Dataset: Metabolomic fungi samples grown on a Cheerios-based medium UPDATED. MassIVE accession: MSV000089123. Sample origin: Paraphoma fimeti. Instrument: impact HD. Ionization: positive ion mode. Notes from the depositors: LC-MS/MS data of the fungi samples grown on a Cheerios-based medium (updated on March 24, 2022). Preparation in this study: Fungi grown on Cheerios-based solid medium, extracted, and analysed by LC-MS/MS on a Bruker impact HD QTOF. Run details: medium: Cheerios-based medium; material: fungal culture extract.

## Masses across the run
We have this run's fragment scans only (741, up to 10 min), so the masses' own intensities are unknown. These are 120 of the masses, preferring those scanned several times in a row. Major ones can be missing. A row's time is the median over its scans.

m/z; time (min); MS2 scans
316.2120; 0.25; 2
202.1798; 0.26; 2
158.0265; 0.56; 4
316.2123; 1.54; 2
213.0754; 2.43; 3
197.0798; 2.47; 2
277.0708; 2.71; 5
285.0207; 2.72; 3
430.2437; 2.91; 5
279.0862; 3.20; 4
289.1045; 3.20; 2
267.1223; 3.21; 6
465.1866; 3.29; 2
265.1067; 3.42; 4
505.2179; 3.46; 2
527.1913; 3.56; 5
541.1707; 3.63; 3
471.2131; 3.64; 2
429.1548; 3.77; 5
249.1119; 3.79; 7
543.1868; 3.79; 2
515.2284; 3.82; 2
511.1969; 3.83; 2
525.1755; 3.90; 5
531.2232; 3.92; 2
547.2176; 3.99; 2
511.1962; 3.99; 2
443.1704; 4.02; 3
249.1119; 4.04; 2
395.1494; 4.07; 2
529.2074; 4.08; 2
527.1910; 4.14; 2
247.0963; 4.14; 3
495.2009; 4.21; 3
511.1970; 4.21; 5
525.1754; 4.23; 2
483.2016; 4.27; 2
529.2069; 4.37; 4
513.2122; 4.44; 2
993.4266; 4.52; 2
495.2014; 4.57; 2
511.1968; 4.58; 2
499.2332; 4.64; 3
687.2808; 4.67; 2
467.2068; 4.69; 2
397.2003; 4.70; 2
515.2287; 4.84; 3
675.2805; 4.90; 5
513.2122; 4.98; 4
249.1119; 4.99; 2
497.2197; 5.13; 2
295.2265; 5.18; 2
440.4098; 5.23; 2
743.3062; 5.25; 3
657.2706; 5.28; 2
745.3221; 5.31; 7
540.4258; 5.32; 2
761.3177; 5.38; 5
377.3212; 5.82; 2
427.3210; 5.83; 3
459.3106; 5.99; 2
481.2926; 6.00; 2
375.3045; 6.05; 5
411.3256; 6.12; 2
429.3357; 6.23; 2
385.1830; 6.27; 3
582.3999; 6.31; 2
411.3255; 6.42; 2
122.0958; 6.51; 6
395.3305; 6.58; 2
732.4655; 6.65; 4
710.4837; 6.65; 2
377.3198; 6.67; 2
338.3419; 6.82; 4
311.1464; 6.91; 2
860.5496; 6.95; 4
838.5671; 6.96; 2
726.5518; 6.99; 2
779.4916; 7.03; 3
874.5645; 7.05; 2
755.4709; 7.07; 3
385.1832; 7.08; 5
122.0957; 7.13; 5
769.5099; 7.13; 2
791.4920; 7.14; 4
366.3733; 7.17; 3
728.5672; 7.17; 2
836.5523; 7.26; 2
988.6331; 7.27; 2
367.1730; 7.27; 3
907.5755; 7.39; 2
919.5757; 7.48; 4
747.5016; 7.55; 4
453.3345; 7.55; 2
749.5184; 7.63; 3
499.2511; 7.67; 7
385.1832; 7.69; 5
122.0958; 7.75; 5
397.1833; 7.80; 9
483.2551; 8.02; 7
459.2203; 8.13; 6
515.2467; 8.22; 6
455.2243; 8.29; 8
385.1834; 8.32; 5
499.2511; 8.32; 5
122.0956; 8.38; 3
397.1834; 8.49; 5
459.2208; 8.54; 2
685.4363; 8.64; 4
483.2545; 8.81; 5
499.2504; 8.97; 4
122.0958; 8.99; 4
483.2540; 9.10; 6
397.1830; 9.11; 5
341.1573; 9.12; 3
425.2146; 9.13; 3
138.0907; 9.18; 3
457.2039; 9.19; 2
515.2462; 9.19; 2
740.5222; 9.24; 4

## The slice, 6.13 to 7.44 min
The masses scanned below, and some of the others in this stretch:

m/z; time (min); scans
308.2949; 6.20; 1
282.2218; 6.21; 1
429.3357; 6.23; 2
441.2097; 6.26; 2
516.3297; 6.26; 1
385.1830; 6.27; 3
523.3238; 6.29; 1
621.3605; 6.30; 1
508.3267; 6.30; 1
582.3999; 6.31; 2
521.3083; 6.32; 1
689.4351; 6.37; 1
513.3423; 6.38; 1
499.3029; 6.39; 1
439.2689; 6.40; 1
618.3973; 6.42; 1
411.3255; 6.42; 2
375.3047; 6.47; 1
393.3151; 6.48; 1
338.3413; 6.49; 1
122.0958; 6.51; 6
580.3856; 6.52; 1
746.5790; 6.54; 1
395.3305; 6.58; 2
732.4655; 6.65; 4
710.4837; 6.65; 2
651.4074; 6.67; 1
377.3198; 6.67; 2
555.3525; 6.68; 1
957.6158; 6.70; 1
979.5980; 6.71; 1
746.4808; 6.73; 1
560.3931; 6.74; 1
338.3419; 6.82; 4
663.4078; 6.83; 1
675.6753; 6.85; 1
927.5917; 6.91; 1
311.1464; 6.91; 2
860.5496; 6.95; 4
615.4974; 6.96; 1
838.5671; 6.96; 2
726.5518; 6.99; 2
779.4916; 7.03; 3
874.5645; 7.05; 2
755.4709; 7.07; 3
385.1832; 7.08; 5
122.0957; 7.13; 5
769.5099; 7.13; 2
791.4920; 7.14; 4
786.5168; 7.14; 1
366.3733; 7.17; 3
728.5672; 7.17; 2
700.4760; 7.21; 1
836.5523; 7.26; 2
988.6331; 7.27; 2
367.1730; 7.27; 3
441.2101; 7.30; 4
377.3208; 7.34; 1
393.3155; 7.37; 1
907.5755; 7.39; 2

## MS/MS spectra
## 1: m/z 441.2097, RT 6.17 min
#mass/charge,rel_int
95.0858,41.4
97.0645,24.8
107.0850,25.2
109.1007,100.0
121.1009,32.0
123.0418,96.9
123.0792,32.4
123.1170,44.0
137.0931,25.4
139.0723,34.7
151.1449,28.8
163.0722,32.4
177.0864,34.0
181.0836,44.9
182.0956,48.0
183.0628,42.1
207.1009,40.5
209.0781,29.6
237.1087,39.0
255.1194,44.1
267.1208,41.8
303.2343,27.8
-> Ion C20H34NaO9+, likely [M+Na]+ of C20H34O9; structure open. This scan alone may not settle the call.
Annotated peaks:
95.0858 C7H11+
97.0645 C6H9O+
107.0850 C8H11+
109.1007 C8H13+
121.1009 C9H13+
123.1170 C9H15+
137.0931 C7H14NaO+
139.0723 C6H12NaO2+
163.0722 C8H12NaO2+
181.0836 C8H14NaO3+
183.0628 C7H12NaO4+
207.1009 C12H15O3+
209.0781 C9H14NaO4+
237.1087 C11H18NaO4+
255.1194 C11H20NaO5+ (C9H14O4 lost)

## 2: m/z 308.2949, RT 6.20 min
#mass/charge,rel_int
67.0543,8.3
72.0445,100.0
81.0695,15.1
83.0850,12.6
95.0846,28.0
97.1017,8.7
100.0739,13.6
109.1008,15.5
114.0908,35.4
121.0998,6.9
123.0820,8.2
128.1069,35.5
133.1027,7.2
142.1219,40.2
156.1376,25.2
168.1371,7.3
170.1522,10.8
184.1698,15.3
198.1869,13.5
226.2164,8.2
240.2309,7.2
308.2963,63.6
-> Composition C20H38NO+; not identified further. Class: Fatty Acyls.
Annotated peaks:
67.0543 C5H7+
72.0445 C3H6NO+
81.0695 C6H9+
83.0850 C6H11+
95.0846 C7H11+
97.1017 C7H13+
109.1008 C8H13+ (C12H25NO lost)
114.0908 C6H12NO+ (C14H26 lost)
121.0998 C9H13+ (C11H25NO lost)
128.1069 C7H14NO+ (C13H24 lost)
142.1219 C8H16NO+ (C12H22 lost)
156.1376 C9H18NO+ (C11H20 lost)
168.1371 C10H18NO+ (C10H20 lost)
170.1522 C10H20NO+ (C10H18 lost)
184.1698 C11H22NO+ (C9H16 lost)
226.2164 C14H28NO+ (C6H10 lost)
240.2309 C15H30NO+ (C5H8 lost)
308.2963 C20H38NO+ (precursor)

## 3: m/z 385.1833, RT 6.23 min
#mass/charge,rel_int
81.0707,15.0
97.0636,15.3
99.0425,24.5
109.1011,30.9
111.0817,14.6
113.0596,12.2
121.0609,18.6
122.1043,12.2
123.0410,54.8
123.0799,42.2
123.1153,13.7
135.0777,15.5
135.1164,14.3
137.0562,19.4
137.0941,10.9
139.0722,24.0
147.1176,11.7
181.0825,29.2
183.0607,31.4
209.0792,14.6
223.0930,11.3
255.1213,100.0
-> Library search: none. No confident formula. Low-mass fragments fit 135.1164 C10H15+, 109.1011 C8H13+, 81.0707 C6H9+.

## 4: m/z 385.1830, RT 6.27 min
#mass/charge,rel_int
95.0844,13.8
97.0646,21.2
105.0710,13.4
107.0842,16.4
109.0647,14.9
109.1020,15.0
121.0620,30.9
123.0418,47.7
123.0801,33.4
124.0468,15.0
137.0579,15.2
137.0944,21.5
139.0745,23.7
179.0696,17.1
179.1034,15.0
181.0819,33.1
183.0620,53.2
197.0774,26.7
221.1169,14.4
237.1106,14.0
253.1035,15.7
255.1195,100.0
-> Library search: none. Ranked ion formulas (unconfirmed): C17H30NaO8+, score 0.19. Low-mass fragments fit 109.1020 C8H13+.

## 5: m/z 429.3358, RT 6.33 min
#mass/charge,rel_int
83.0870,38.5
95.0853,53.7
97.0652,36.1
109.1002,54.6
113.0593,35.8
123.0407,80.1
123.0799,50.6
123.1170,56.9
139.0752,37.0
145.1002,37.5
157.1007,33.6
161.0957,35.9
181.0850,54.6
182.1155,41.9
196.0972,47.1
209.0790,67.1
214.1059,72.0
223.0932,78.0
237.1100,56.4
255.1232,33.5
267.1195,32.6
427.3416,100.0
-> Ion formula probably C28H45O3+.

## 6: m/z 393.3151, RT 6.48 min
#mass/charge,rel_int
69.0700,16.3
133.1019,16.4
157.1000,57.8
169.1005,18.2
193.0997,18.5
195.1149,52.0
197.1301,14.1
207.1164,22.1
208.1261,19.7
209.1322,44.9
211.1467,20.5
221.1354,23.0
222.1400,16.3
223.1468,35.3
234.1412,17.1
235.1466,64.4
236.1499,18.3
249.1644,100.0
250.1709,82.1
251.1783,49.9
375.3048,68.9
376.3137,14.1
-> Ion formula probably C28H41O+.
Annotated peaks:
69.0700 C5H9+
133.1019 C10H13+
157.1000 C12H13+
169.1005 C13H13+
193.0997 C15H13+
195.1149 C15H15+ (C13H26O lost)
207.1164 C16H15+ (C12H26O lost)
209.1322 C16H17+ (C12H24O lost)
211.1467 C16H19+ (C12H22O lost)
222.1400 C17H18+•
223.1468 C17H19+ (C11H22O lost)
234.1412 C18H18+•
235.1466 C18H19+ (C10H22O lost)
249.1644 C19H21+ (C9H20O lost)
250.1709 C19H22+•
251.1783 C19H23+ (C9H18O lost)
375.3048 C28H39+ (H2O lost)
376.3137 C28H40+•

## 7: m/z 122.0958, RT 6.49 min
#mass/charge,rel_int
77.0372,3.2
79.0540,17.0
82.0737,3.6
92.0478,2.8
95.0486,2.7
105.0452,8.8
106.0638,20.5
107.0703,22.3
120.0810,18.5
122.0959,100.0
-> Ion C8H12N+, likely [M+H]+ of C8H11N; structure open.

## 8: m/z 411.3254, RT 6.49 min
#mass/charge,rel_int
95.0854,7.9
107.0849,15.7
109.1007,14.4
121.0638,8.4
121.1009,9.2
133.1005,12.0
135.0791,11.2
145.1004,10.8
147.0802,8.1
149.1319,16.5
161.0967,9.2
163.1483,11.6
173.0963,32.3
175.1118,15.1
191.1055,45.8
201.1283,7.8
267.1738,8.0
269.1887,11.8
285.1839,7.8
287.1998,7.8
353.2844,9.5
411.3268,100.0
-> Ion C28H43O2+, likely [M+H]+ of C28H42O2; structure open. Class: Steroids and steroid derivatives.
Ranked candidates:
8% CC(C)C(C)C=CC(C)C1CCC2C3=C(CCC21C)C1(C)CCC(O)CC1=CC3=O as [M+H]+
5% Ergosterol peroxide, CC(C)C(C)C=CC(C)C1CCC2C1(C)CCC1C23C=CC2(CC(O)CCC12C)OO3 as [M+H-H2O]+
87% none of these
Annotated peaks:
95.0854 C7H11+
107.0849 C8H11+
109.1007 C8H13+
121.0638 C8H9O+
121.1009 C9H13+
133.1005 C10H13+
135.0791 C9H11O+
145.1004 C11H13+
147.0802 C10H11O+
149.1319 C11H17+
161.0967 C11H13O+
163.1483 C12H19+
173.0963 C12H13O+
175.1118 C12H15O+
191.1055 C12H15O2+
267.1738 C19H23O+ (C9H20O lost)
269.1887 C19H25O+ (C9H18O lost)
285.1839 C19H25O2+ (C9H18 lost)
287.1998 C19H27O2+ (C9H16 lost)
353.2844 C25H37O+ (C3H6O lost)
411.3268 C28H43O2+ (precursor)

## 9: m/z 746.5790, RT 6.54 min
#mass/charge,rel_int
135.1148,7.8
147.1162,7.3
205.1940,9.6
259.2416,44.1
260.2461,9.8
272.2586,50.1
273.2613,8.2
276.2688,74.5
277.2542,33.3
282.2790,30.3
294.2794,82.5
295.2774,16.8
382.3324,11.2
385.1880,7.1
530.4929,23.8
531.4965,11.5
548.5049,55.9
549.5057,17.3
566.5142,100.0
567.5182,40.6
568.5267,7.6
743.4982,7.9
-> Ion C41H80NO10+, likely [M+H]+ of C41H79NO10; structure open. Class: Sphingolipids.
Annotated peaks:
147.1162 C11H15+
205.1940 C15H25+
259.2416 C19H31+
272.2586 C16H34NO2+
276.2688 C19H34N+
282.2790 C18H36NO+
294.2794 C19H36NO+
382.3324 C23H44NO3+
548.5049 C35H66NO3+ (C6H14O7 lost)
566.5142 C35H68NO4+ (C6H12O6 lost)
568.5267 C35H70NO4+ (C6H10O6 lost)

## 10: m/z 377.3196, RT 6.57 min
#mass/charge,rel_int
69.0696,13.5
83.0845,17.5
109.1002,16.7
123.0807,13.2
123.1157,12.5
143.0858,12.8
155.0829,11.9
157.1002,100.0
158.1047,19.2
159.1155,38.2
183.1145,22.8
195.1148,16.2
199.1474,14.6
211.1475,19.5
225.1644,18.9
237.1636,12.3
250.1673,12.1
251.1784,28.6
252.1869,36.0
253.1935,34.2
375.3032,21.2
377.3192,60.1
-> Composition C28H41+; not identified further. Another ion of the same compound would help confirm this.
Annotated peaks:
69.0696 C5H9+
83.0845 C6H11+
109.1002 C8H13+
123.1157 C9H15+
143.0858 C11H11+
157.1002 C12H13+
159.1155 C12H15+
195.1148 C15H15+ (C13H26 lost)
199.1474 C15H19+ (C13H22 lost)
211.1475 C16H19+ (C12H22 lost)
225.1644 C17H21+ (C11H20 lost)
237.1636 C18H21+ (C10H20 lost)
251.1784 C19H23+ (C9H18 lost)
252.1869 C19H24+•
253.1935 C19H25+ (C9H16 lost)
377.3192 C28H41+ (precursor)

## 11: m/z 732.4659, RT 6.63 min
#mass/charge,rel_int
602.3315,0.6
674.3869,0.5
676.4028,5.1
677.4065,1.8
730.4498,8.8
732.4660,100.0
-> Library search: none. Ranked ion formulas (unconfirmed): C41H66NO10+, score 0.13. Losses from the precursor: C4H8 to 676.4028.

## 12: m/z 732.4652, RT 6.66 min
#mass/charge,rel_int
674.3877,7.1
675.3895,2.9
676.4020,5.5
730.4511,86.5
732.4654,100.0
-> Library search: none. Ranked ion formulas (unconfirmed): C39H67NNaO10+, score 0.08.

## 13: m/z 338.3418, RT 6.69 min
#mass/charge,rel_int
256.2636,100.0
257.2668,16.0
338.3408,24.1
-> Likely N-cyclohexylhexadecanamide, CCCCCCCCCCCCCCCC(=O)NC1CCCCC1 or a close isomer (C22H43NO, [M+H]+).
Annotated peaks:
256.2636 C16H34NO+ (C6H10 lost)
338.3408 C22H44NO+ (precursor)

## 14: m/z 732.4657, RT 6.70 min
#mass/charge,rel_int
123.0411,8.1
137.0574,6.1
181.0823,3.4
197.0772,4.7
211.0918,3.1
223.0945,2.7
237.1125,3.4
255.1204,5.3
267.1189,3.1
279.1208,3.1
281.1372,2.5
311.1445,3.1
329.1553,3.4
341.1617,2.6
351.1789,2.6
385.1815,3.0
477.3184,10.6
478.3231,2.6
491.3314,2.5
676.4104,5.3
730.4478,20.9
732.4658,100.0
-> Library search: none. Ranked ion formulas (unconfirmed): C39H67NNaO10+, score 0.11.

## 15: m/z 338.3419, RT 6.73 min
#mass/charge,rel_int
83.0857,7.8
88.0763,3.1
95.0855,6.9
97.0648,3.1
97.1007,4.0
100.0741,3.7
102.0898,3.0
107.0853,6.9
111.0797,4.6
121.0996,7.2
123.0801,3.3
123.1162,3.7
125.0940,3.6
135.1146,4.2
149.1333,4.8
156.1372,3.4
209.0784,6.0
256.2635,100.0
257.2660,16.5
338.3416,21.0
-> [M+H]+ of C22H43NO; a weak lead is N-cyclohexylhexadecanamide, CCCCCCCCCCCCCCCC(=O)NC1CCCCC1 or something close to it.
Annotated peaks:
83.0857 C6H11+
95.0855 C7H11+
107.0853 C8H11+
111.0797 C7H11O+
121.0996 C9H13+
256.2635 C16H34NO+ (C6H10 lost)
338.3416 C22H44NO+ (precursor)

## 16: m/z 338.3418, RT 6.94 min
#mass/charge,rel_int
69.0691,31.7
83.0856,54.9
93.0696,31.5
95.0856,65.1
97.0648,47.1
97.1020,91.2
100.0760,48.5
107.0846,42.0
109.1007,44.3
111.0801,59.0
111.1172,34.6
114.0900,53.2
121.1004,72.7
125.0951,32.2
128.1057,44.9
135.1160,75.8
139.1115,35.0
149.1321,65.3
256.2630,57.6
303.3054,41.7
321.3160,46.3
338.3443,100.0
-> Level 3: C22H43NO | [M+H]+ | FA 22:1 amide or isomer.
Annotated peaks:
69.0691 C5H9+
83.0856 C6H11+
93.0696 C7H9+
95.0856 C7H11+
97.0648 C6H9O+
97.1020 C7H13+
100.0760 C5H10NO+
107.0846 C8H11+
109.1007 C8H13+
111.0801 C7H11O+
111.1172 C8H15+
114.0900 C6H12NO+
121.1004 C9H13+
125.0951 C8H13O+
128.1057 C7H14NO+
135.1160 C10H15+
139.1115 C9H15O+ (C13H29N lost)
149.1321 C11H17+
303.3054 C22H39+ (H2O + NH3 lost)
321.3160 C22H41O+ (NH3 lost)
338.3443 C22H44NO+ (precursor)

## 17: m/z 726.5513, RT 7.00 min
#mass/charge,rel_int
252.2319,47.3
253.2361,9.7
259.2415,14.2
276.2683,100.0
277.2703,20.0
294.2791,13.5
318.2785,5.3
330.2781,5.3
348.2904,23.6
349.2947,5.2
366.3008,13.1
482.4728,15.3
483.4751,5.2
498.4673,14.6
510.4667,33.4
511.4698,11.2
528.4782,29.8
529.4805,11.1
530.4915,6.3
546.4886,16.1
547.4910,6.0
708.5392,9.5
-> Lipid HexCer 35:3;O3 (C41H75NO9, [M+H]+); chains and positions are not fixed.
Annotated peaks:
252.2319 C16H30NO+
259.2415 C19H31+
276.2683 C19H34N+
294.2791 C19H36NO+
318.2785 C21H36NO+
330.2781 C22H36NO+
348.2904 C22H38NO2+
366.3008 C22H40NO3+
482.4728 C34H60N+
498.4673 C34H60NO+
528.4782 C35H62NO2+ (C6H14O7 lost)
530.4915 C35H64NO2+ (C6H12O7 lost)
546.4886 C35H64NO3+ (C6H12O6 lost)
708.5392 C41H74NO8+ (H2O lost)

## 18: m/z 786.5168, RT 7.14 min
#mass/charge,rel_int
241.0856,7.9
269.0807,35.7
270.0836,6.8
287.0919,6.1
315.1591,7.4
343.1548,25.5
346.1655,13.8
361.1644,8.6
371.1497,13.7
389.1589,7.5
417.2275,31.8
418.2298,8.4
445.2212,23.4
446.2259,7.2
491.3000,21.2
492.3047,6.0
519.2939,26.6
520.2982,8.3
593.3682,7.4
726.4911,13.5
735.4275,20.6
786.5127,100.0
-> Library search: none. No confident formula. Losses from the precursor: C2H4O2 to 726.4911.

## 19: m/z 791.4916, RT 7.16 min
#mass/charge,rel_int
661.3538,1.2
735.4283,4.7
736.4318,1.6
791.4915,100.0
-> Ion formula probably C42H72NaO12+. This scan alone may not settle the call.
Annotated peaks:
661.3538 C34H54NaO11+ (C8H18O lost)
735.4283 C38H64NaO12+ (C4H8 lost)
791.4915 C42H72NaO12+ (precursor)

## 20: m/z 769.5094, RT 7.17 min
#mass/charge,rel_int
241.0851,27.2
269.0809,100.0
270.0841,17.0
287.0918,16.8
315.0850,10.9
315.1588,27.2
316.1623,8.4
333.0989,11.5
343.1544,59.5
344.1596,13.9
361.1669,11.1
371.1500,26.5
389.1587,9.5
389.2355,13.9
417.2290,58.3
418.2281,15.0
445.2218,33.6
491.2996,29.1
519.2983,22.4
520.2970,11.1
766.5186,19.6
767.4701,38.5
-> Ion formula probably C42H73O12+. Another ion of the same compound would help confirm this.
Annotated peaks:
241.0851 C15H13O3+
269.0809 C16H13O4+
287.0918 C16H15O5+
315.0850 C17H15O6+
315.1588 C19H23O4+
343.1544 C20H23O5+
361.1669 C13H29O11+
371.1500 C21H23O6+
389.1587 C21H25O7+
417.2290 C17H37O11+
418.2281 C31H30O+•
491.2996 C28H43O7+

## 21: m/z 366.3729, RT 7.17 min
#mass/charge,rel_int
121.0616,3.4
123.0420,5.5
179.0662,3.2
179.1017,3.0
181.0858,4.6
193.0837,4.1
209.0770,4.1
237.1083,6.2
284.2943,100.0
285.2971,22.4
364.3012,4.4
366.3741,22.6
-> [M+H]+ of C24H47NO; a weak lead is N-cyclohexyloctadecanamide, CCCCCCCCCCCCCCCCCC(=O)NC1CCCCC1 or something close to it. This scan alone may not settle the call.
Annotated peaks:
284.2943 C18H38NO+ (C6H10 lost)
366.3741 C24H48NO+ (precursor)

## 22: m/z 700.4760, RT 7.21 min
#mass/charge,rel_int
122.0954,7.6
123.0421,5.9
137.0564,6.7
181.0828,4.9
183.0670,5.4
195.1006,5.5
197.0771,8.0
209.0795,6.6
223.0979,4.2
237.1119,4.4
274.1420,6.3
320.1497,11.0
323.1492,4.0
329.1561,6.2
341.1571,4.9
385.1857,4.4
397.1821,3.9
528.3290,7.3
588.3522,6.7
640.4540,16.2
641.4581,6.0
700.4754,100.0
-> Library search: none. No confident formula. Losses from the precursor: C2H4O2 to 640.4540.

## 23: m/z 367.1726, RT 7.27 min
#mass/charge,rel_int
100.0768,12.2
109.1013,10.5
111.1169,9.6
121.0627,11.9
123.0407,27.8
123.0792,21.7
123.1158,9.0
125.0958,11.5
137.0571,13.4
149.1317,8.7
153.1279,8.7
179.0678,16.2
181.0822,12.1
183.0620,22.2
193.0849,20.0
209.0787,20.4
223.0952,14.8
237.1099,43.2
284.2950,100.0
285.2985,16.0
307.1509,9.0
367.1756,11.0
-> Ion formula probably C17H28NaO7+. The call may need more than this one scan.
Annotated peaks:
109.1013 C8H13+
111.1169 C8H15+
121.0627 C6H10NaO+
123.1158 C9H15+
125.0958 C8H13O+
149.1317 C11H17+
153.1279 C10H17O+
179.0678 C8H12NaO3+ (C9H16O4 lost)
181.0822 C8H14NaO3+ (C9H14O4 lost)
183.0620 C7H12NaO4+ (C10H16O3 lost)
193.0849 C11H13O3+
223.0952 C12H15O4+
307.1509 C15H24NaO5+ (C2H4O2 lost)
367.1756 C17H28NaO7+ (precursor)

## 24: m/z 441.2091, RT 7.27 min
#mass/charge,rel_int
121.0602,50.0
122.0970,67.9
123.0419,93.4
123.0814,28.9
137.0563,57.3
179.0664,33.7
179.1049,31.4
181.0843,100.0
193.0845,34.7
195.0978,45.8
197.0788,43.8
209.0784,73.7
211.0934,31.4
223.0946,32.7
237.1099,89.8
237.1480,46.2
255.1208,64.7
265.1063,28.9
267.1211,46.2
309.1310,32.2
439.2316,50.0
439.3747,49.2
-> Ion C20H34NaO9+, likely [M+Na]+ of C20H34O9; structure open. This scan alone may not settle the call.
Annotated peaks:
179.0664 C8H12NaO3+
193.0845 C11H13O3+
195.0978 C9H16NaO3+
209.0784 C9H14NaO4+
211.0934 C9H16NaO4+
237.1480 C14H21O3+
309.1310 C14H22NaO6+ (C6H12O3 lost)

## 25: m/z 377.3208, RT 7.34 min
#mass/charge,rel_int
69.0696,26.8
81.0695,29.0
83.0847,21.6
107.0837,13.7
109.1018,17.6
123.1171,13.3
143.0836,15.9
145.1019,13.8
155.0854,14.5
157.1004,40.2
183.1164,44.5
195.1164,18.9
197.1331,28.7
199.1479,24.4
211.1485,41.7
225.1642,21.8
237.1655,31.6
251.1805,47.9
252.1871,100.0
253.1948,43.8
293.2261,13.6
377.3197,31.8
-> Ion formula probably C28H41+.
Ranked candidates:
8% CC(C)C(C)C=CC(C)C1CC=C2C3=C(CCC21C)C1(C)CCC(O)CC1=CC3 as [M+H-H2O]+
7% CC(C)C(C)C=CC(C)C1CCC2C3=CC=C4C=CCCC4(C)C3=CCC21C as [M+H]+
85% none of these
Annotated peaks:
69.0696 C5H9+
81.0695 C6H9+
83.0847 C6H11+
109.1018 C8H13+
123.1171 C9H15+
145.1019 C11H13+
155.0854 C12H11+
157.1004 C12H13+
183.1164 C14H15+ (C14H26 lost)
195.1164 C15H15+ (C13H26 lost)
197.1331 C15H17+ (C13H24 lost)
199.1479 C15H19+ (C13H22 lost)
211.1485 C16H19+ (C12H22 lost)
225.1642 C17H21+ (C11H20 lost)
251.1805 C19H23+ (C9H18 lost)
252.1871 C19H24+•
253.1948 C19H25+ (C9H16 lost)
293.2261 C22H29+ (C6H12 lost)
377.3197 C28H41+ (precursor)

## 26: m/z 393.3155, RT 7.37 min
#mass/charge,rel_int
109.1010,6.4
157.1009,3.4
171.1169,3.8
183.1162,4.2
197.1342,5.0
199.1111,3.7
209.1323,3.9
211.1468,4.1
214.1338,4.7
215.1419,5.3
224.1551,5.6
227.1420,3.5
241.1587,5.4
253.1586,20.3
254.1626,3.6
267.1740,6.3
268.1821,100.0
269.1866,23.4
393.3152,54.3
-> Ion C28H41O+, likely [M+H]+ of C28H40O; structure open. This scan alone may not settle the call.
Annotated peaks:
109.1010 C8H13+
183.1162 C14H15+
211.1468 C16H19+ (C12H22O lost)
215.1419 C15H19O+ (C13H22 lost)
241.1587 C17H21O+ (C11H20 lost)
253.1586 C18H21O+ (C10H20 lost)
267.1740 C19H23O+ (C9H18 lost)
268.1821 C19H24O+•
393.3152 C28H41O+ (precursor)

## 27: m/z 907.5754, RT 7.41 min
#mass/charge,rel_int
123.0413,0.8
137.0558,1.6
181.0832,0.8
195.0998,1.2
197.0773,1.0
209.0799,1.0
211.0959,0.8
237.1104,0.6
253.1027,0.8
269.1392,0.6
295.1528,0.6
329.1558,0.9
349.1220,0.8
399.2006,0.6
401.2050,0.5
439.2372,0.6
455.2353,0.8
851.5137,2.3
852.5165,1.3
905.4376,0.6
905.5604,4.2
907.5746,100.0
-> Ion C48H84NaO14+, likely [M+Na]+ of C48H84O14; structure open. This scan alone may not settle the call.
Ranked candidates for C48H84O14 [M+Na]+:
28% Alborixin, CCC1OC(C2(C)CC(C)C(O)(C3(C)CCC(C(O)C4(O)OC(CC5(O)OC(C(C)C(O)CC6OC(C(C)C(=O)O)C(C)CC6C)CCC5C)C(C)CC4C)O3)O2)CCC1(C)O
10% CCC1OC(C2(C)CC(C)C(O)(C3(C)CCC(C(OC)C4(O)OC(CC5(O)OC(C(C)C(O)CC6CCC(C)C(C(C)C(=O)O)O6)CCC5C)C(C)CC4C)O3)O2)CCC1(C)O
62% none of these
Annotated peaks:
181.0832 C8H14NaO3+
197.0773 C8H14NaO4+
209.0799 C11H13O4+
211.0959 C11H15O4+
253.1027 C11H18NaO5+
269.1392 C14H21O5+
399.2006 C20H31O8+
851.5137 C44H76NaO14+ (C4H8 lost)
852.5165 C44H77NaO14+•
907.5746 C48H84NaO14+ (precursor)

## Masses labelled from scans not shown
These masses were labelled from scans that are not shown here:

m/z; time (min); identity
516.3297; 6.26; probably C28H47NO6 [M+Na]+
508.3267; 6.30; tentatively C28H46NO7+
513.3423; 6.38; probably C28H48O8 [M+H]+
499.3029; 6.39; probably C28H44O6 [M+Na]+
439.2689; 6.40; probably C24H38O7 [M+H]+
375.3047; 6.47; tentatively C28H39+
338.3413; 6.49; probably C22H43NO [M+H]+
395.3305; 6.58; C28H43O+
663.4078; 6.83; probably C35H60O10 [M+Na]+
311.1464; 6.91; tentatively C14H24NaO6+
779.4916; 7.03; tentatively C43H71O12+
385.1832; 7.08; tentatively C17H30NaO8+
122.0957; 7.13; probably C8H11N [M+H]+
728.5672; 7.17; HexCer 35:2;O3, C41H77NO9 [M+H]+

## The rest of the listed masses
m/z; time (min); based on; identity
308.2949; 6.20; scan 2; C20H38NO+
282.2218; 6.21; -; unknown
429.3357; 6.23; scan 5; tentatively C28H45O3+
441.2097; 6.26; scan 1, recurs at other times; probably C20H34O9 [M+Na]+ (perhaps background, or a peak's tail)
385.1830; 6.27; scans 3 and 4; unknown
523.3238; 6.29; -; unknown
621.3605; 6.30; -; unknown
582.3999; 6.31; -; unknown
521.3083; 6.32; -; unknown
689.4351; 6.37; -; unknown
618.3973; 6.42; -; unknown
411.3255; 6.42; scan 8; probably C28H42O2 [M+H]+
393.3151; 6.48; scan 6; tentatively C28H41O+
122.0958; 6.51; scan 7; probably C8H11N [M+H]+
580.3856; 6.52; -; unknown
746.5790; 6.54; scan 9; probably C41H79NO10 [M+H]+
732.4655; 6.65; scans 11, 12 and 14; unknown
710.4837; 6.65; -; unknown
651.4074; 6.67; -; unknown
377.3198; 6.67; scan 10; probably C28H41+
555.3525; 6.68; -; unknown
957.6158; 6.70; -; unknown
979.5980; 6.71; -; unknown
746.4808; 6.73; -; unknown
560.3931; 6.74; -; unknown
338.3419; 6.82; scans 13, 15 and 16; likely N-cyclohexylhexadecanamide or an isomer, C22H43NO [M+H]+, usually a lab contaminant
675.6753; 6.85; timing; probably [2M+H]+ of the molecule that gives 338.3419 (likely N-cyclohexylhexadecanamide or an isomer), usually a lab contaminant
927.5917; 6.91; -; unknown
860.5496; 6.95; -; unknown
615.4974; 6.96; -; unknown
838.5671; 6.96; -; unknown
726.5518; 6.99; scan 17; HexCer 35:3;O3, C41H75NO9 [M+H]+
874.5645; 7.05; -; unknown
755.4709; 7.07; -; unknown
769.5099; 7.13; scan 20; tentatively C42H73O12+
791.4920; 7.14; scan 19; tentatively C42H72NaO12+
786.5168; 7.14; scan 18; unknown
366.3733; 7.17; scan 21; tentatively N-cyclohexyloctadecanamide or an isomer, C24H47NO [M+H]+, usually a lab contaminant
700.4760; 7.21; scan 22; unknown
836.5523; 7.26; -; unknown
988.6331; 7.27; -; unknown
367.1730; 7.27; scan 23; tentatively C17H28NaO7+
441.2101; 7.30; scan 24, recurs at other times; probably C20H34O9 [M+Na]+ (perhaps background, or a peak's tail)
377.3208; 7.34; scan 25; tentatively C28H41+
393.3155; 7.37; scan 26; probably C28H40O [M+H]+
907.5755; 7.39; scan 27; probably C48H84O14 [M+Na]+

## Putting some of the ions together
- At 6.82 min, 2 masses probably come from one molecule, likely N-cyclohexylhexadecanamide or an isomer (C22H43NO), usually a lab contaminant: 338.3419 [M+H]+ and 675.6753 [2M+H]+.